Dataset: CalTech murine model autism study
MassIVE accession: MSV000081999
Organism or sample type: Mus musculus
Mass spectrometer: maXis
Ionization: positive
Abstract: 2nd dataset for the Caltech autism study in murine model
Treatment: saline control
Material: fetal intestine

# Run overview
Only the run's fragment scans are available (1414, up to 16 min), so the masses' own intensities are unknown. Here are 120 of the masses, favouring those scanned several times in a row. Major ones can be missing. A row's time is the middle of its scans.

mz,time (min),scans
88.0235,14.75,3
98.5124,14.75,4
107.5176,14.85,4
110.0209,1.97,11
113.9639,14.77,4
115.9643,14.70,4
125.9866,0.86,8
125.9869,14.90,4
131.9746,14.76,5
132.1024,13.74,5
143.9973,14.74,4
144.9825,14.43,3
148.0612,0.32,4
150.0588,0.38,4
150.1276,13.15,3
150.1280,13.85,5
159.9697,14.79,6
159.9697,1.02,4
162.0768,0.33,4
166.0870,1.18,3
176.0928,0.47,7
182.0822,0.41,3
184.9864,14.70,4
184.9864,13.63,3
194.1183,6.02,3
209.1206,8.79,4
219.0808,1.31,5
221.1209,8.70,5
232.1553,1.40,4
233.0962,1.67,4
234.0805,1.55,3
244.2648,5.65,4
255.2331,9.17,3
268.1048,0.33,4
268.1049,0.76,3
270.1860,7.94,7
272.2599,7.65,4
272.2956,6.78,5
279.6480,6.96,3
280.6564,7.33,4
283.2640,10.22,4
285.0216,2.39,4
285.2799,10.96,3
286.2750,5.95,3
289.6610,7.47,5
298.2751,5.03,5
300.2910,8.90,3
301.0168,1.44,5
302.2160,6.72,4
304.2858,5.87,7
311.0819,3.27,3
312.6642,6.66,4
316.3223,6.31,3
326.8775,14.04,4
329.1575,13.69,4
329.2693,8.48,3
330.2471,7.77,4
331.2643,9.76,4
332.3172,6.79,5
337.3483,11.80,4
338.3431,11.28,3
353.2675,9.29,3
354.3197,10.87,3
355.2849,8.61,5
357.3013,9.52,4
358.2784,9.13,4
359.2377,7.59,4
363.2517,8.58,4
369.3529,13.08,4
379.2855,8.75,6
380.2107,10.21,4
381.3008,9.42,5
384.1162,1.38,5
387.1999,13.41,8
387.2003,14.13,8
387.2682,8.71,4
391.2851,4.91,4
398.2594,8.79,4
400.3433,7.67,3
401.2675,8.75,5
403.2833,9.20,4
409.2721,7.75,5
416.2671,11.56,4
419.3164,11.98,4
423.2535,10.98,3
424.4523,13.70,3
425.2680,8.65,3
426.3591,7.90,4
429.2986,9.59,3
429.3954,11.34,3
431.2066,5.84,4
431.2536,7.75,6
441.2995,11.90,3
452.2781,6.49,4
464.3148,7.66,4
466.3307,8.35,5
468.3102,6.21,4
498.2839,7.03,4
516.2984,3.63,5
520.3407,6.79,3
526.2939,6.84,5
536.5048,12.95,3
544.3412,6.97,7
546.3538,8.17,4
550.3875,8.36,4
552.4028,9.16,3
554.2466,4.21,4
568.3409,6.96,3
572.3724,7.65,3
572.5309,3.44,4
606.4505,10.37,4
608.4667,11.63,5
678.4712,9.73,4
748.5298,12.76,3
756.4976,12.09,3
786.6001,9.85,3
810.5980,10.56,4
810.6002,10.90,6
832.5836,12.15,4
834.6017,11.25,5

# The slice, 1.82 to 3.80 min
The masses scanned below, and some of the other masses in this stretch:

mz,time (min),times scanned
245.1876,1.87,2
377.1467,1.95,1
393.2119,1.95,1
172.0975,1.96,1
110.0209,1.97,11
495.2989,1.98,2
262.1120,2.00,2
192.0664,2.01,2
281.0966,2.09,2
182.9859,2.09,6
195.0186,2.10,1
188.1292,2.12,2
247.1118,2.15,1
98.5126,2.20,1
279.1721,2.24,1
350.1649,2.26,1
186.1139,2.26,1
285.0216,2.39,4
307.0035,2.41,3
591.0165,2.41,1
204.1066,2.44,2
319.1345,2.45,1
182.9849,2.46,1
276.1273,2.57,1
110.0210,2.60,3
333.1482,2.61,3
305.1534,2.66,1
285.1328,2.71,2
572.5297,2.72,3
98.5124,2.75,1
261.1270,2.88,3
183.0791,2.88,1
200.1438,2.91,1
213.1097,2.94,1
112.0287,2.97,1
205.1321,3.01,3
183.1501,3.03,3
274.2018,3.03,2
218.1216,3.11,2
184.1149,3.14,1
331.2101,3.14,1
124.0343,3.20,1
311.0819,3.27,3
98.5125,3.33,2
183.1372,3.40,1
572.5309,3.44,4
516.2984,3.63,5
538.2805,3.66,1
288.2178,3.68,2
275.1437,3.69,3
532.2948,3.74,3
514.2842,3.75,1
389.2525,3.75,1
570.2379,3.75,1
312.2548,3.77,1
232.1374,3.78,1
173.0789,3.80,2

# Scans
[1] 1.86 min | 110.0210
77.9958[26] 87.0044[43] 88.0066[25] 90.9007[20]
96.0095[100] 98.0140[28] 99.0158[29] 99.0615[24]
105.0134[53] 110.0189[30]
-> Precursor loses CH4O to 77.9958.

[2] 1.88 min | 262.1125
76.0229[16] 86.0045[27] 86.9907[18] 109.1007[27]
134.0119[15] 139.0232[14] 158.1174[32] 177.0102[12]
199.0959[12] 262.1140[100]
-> No annotation.

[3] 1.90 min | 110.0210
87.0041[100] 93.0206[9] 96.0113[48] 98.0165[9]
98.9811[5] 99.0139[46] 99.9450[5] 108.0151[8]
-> Likely inorganic or metal-containing ion. This scan alone may not settle the call. Estimated probability 0.90.

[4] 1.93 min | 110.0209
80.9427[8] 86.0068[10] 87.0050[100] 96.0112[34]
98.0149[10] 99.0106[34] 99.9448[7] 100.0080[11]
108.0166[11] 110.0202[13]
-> Likely inorganic or metal-containing ion. This scan alone may not settle the call. Estimated probability 0.90.

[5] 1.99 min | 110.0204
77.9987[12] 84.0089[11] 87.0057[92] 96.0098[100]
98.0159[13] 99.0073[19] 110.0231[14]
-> Likely inorganic or metal-containing ion. Estimated probability 0.92.

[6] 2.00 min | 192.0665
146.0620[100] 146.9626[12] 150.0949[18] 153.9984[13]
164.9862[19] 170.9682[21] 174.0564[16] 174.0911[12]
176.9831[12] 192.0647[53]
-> Likely formula C10H9NO3 ([M+H]+, ion C10H10NO3+).

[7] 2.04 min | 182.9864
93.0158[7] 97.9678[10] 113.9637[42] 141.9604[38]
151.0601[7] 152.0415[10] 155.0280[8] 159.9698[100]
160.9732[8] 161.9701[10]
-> Likely inorganic or metal-containing ion. Estimated probability 0.80.

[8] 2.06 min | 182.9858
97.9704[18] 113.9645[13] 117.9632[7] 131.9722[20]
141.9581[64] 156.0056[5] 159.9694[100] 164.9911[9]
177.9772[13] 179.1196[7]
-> Likely inorganic or metal-containing ion. Estimated probability 0.80.

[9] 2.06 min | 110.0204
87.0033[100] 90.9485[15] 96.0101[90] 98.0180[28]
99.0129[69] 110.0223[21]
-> Likely inorganic or metal-containing ion. This scan alone may not settle the call. Estimated probability 0.90.

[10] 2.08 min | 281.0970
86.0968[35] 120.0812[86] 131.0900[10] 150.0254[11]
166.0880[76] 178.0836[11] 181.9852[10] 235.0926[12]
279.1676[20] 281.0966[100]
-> Best ion formula, uncertain: C13H17N2O3S+. This scan alone may not settle the call.

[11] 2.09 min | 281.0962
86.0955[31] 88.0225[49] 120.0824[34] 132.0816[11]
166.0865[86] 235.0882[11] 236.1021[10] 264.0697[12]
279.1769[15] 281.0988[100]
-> Precursor loses NH3 to 264.0697. Fragments with one fitting formula: 132.0816 C9H10N+.

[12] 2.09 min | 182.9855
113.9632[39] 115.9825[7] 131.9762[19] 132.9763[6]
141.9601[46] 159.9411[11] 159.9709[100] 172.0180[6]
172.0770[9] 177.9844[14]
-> Likely inorganic or metal-containing ion. Estimated probability 0.80.

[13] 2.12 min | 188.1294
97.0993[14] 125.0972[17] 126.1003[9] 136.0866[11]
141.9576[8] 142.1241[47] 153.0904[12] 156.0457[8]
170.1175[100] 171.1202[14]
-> Likely formula C9H17NO3 ([M+H]+, ion C9H18NO3+). This scan alone may not settle the call. Estimated probability 0.74.
Structure candidates for C9H17NO3 [M+H]+, most likely first:
  8-amino-7-oxononanoic acid, CC(N)C(=O)CCCCCC(=O)O (16%)
  other (84%)
Peak formulas, by exact mass:
  170.1175 = C9H16NO2+ (H2O lost)
  125.0972 = C8H13O+ (CH5NO2 lost)

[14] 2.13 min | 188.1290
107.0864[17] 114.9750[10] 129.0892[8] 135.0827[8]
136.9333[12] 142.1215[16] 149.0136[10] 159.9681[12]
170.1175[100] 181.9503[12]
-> Likely formula C9H17NO3 ([M+H]+, ion C9H18NO3+). Estimated probability 0.80.
Structure candidates for C9H17NO3 [M+H]+, most likely first:
  8-amino-7-oxononanoic acid, CC(N)C(=O)CCCCCC(=O)O (20%)
  other (80%)
Peak formulas, by exact mass:
  170.1175 = C9H16NO2+ (H2O lost)
  107.0864 = C8H11+

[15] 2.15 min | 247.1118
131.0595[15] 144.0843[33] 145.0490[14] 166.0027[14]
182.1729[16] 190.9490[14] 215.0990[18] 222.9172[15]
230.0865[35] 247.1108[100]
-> Precursor loses NH3 to 230.0865.

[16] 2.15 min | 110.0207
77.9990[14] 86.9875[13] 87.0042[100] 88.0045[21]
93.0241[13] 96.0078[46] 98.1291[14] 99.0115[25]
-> Likely inorganic or metal-containing ion. This scan alone may not settle the call. Estimated probability 0.90.

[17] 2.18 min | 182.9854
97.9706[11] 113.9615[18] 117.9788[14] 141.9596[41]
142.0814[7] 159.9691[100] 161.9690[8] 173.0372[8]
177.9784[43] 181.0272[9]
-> Likely inorganic or metal-containing ion. Estimated probability 0.80.

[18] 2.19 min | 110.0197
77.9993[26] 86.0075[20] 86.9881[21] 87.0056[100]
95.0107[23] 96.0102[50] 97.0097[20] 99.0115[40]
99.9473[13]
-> Likely inorganic or metal-containing ion. This scan alone may not settle the call. Estimated probability 0.80.

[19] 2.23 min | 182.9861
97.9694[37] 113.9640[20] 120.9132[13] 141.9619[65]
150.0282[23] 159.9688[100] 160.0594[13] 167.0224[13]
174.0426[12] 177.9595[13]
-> Likely inorganic or metal-containing ion. Estimated probability 0.80.

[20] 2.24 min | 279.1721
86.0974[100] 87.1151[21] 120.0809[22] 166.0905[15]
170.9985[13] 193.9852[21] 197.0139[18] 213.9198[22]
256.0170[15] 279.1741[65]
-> Fragments with one fitting formula: 120.0809 C8H10N+, 86.0974 C5H12N+. Formula candidates: C15H23N2O3+ 0.23. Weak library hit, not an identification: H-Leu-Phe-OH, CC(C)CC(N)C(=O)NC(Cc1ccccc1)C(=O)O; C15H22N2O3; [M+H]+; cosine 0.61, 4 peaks.

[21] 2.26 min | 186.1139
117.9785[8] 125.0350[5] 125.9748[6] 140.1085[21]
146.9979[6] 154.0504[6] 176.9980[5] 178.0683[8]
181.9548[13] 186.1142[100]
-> Precursor loses CH2O2 to 140.1085.

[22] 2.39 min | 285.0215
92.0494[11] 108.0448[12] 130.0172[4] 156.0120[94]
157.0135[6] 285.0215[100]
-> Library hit: Sulfachloropyridazine; C10H9ClN4O2S; [M+H]+; Nc1ccc(S(=O)(=O)Nc2ccc(Cl)nn2)cc1. Ambiguous: Sulfaclozine (Nc1ccc(S(=O)(=O)Nc2cncc(Cl)n2)cc1) fits too. Compound class: Benzenoids > Benzene and substituted derivatives.
Peak formulas, by exact mass:
  285.0215 = C10H10ClN4O2S+ precursor
  156.0120 = C6H6NO2S+
  130.0172 = C4H5ClN3+
  108.0448 = C6H6NO+
  92.0494 = C6H6N+

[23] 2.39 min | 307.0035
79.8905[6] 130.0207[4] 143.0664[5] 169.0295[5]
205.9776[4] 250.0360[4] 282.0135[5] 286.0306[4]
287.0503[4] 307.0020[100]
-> Elutes with scan 22, and together they fit one molecule, C10H9ClN4O2S, as [M+H]+ there and [M+Na]+ here. The ion is then C10H9ClN4NaO2S+.

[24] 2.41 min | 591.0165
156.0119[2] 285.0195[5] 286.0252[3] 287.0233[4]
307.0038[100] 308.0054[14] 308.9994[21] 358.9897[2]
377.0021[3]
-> Elutes with scan 22, and the two masses fit one molecule, C10H9ClN4O2S, as [M+H]+ there and [2M+Na]+ here. The ion is then C20H18Cl2N8NaO4S2+.

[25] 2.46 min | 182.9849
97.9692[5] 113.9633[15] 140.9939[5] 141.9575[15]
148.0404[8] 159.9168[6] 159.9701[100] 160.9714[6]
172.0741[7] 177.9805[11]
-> Likely inorganic or metal-containing ion. Estimated probability 0.80.

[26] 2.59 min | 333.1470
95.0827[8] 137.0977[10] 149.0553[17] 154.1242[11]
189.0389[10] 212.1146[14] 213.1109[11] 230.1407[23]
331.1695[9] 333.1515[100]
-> Not annotated.

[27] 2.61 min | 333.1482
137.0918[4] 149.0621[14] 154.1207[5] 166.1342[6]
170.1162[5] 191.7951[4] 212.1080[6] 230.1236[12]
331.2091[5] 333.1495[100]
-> Fragments with one fitting formula: 166.1342 C9H16N3+.

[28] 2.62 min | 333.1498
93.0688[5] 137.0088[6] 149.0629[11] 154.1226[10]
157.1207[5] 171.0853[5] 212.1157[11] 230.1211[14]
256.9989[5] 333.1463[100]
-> No annotation.

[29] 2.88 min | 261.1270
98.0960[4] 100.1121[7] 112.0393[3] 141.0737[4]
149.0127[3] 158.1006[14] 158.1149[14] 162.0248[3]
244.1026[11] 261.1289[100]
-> Likely formula C11H20N2O3S ([M+H]+, ion C11H21N2O3S+).

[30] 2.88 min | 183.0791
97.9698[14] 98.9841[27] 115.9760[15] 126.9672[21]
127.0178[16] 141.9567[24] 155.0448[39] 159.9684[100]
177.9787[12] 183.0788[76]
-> Best ion formula, uncertain: C6H16O4P+. Much of the strong signal is not assigned to this ion.

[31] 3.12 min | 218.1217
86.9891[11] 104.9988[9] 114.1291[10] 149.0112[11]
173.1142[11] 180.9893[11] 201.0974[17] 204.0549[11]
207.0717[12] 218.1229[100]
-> Best ion formula, uncertain: C10H20NO2S+. This spectrum alone may not be enough to confirm it.

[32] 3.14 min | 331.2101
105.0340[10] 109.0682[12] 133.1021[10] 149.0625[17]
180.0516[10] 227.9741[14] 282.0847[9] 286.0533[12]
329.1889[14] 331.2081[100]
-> Fragments with one fitting formula: 133.1021 C10H13+.

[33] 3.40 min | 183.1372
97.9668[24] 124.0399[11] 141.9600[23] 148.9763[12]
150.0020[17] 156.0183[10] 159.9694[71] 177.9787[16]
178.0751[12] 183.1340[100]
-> No confident match or formula.

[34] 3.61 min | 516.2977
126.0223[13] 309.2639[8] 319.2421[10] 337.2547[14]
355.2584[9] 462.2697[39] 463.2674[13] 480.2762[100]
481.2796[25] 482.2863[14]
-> Composition C26H46NO7S+; not identified further. This scan alone may not settle the call.

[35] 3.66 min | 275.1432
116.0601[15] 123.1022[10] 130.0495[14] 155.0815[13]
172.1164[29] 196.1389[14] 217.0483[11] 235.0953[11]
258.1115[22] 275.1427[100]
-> Fragments with one fitting formula: 130.0495 C5H8NO3+.

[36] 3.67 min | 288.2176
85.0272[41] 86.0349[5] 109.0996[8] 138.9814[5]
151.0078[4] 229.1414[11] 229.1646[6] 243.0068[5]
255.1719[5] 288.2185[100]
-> Composition C15H30NO4+; not identified further.

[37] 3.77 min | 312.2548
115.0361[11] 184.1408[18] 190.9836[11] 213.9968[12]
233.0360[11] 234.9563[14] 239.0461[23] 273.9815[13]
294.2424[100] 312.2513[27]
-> Best ion formula, uncertain: C18H34NO3+.

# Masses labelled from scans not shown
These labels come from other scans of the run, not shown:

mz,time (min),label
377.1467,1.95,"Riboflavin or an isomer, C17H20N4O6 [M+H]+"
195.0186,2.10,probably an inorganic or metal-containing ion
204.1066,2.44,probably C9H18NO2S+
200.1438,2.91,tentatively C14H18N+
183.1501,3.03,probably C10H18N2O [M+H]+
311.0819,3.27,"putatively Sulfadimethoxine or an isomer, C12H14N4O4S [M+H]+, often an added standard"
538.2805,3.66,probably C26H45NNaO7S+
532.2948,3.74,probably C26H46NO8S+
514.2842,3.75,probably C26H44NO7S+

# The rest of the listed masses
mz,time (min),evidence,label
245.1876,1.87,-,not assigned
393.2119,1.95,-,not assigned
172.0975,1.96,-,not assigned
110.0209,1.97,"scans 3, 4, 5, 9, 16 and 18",probably an inorganic or metal-containing ion
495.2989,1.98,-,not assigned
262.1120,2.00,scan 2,not assigned
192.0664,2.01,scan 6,probably C10H9NO3 [M+H]+
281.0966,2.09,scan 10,tentatively C13H17N2O3S+
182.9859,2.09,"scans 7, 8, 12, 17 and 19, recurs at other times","probably an inorganic or metal-containing ion (perhaps background, or a peak's tail)"
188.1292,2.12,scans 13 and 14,probably C9H17NO3 [M+H]+
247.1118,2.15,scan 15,not assigned
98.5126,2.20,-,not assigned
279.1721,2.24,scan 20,not assigned
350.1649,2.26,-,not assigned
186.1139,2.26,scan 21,not assigned
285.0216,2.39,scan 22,"putatively Sulfachloropyridazine or an isomer, C10H9ClN4O2S [M+H]+, often an added standard"
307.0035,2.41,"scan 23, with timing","probably [M+Na]+ of the molecule that gives 285.0216 (putatively Sulfachloropyridazine or an isomer), often an added standard"
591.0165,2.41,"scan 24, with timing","probably [2M+Na]+ of the molecule that gives 285.0216 (putatively Sulfachloropyridazine or an isomer), often an added standard"
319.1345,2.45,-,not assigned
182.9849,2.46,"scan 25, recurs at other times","probably an inorganic or metal-containing ion (perhaps background, or a peak's tail)"
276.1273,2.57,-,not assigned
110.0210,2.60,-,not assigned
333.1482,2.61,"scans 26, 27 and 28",not assigned
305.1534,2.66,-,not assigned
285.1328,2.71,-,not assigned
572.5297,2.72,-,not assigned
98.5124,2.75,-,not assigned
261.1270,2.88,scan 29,probably C11H20N2O3S [M+H]+
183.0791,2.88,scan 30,tentatively C6H16O4P+ (the spectrum may be mixed)
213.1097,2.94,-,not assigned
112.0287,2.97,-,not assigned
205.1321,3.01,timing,probably [M+Na]+ of the molecule that gives 183.1501 (C10H18N2O)
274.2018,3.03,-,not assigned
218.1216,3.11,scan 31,tentatively C10H20NO2S+
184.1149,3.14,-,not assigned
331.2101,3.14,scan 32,not assigned
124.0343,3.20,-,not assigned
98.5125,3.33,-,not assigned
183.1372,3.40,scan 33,not assigned
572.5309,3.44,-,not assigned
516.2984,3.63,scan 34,probably C26H46NO7S+
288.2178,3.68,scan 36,probably C15H30NO4+
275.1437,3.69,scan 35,not assigned
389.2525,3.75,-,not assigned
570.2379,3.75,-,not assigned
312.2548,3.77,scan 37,tentatively C18H34NO3+
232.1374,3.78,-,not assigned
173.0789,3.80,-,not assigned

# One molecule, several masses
- At 2.39 min, 3 masses probably come from one molecule, putatively Sulfachloropyridazine or an isomer (C10H9ClN4O2S), often an added standard: 285.0216 [M+H]+, 307.0035 [M+Na]+ and 591.0165 [2M+Na]+.
- At 3.03 min, 2 masses probably come from one molecule, C10H18N2O: 183.1501 [M+H]+ and 205.1321 [M+Na]+.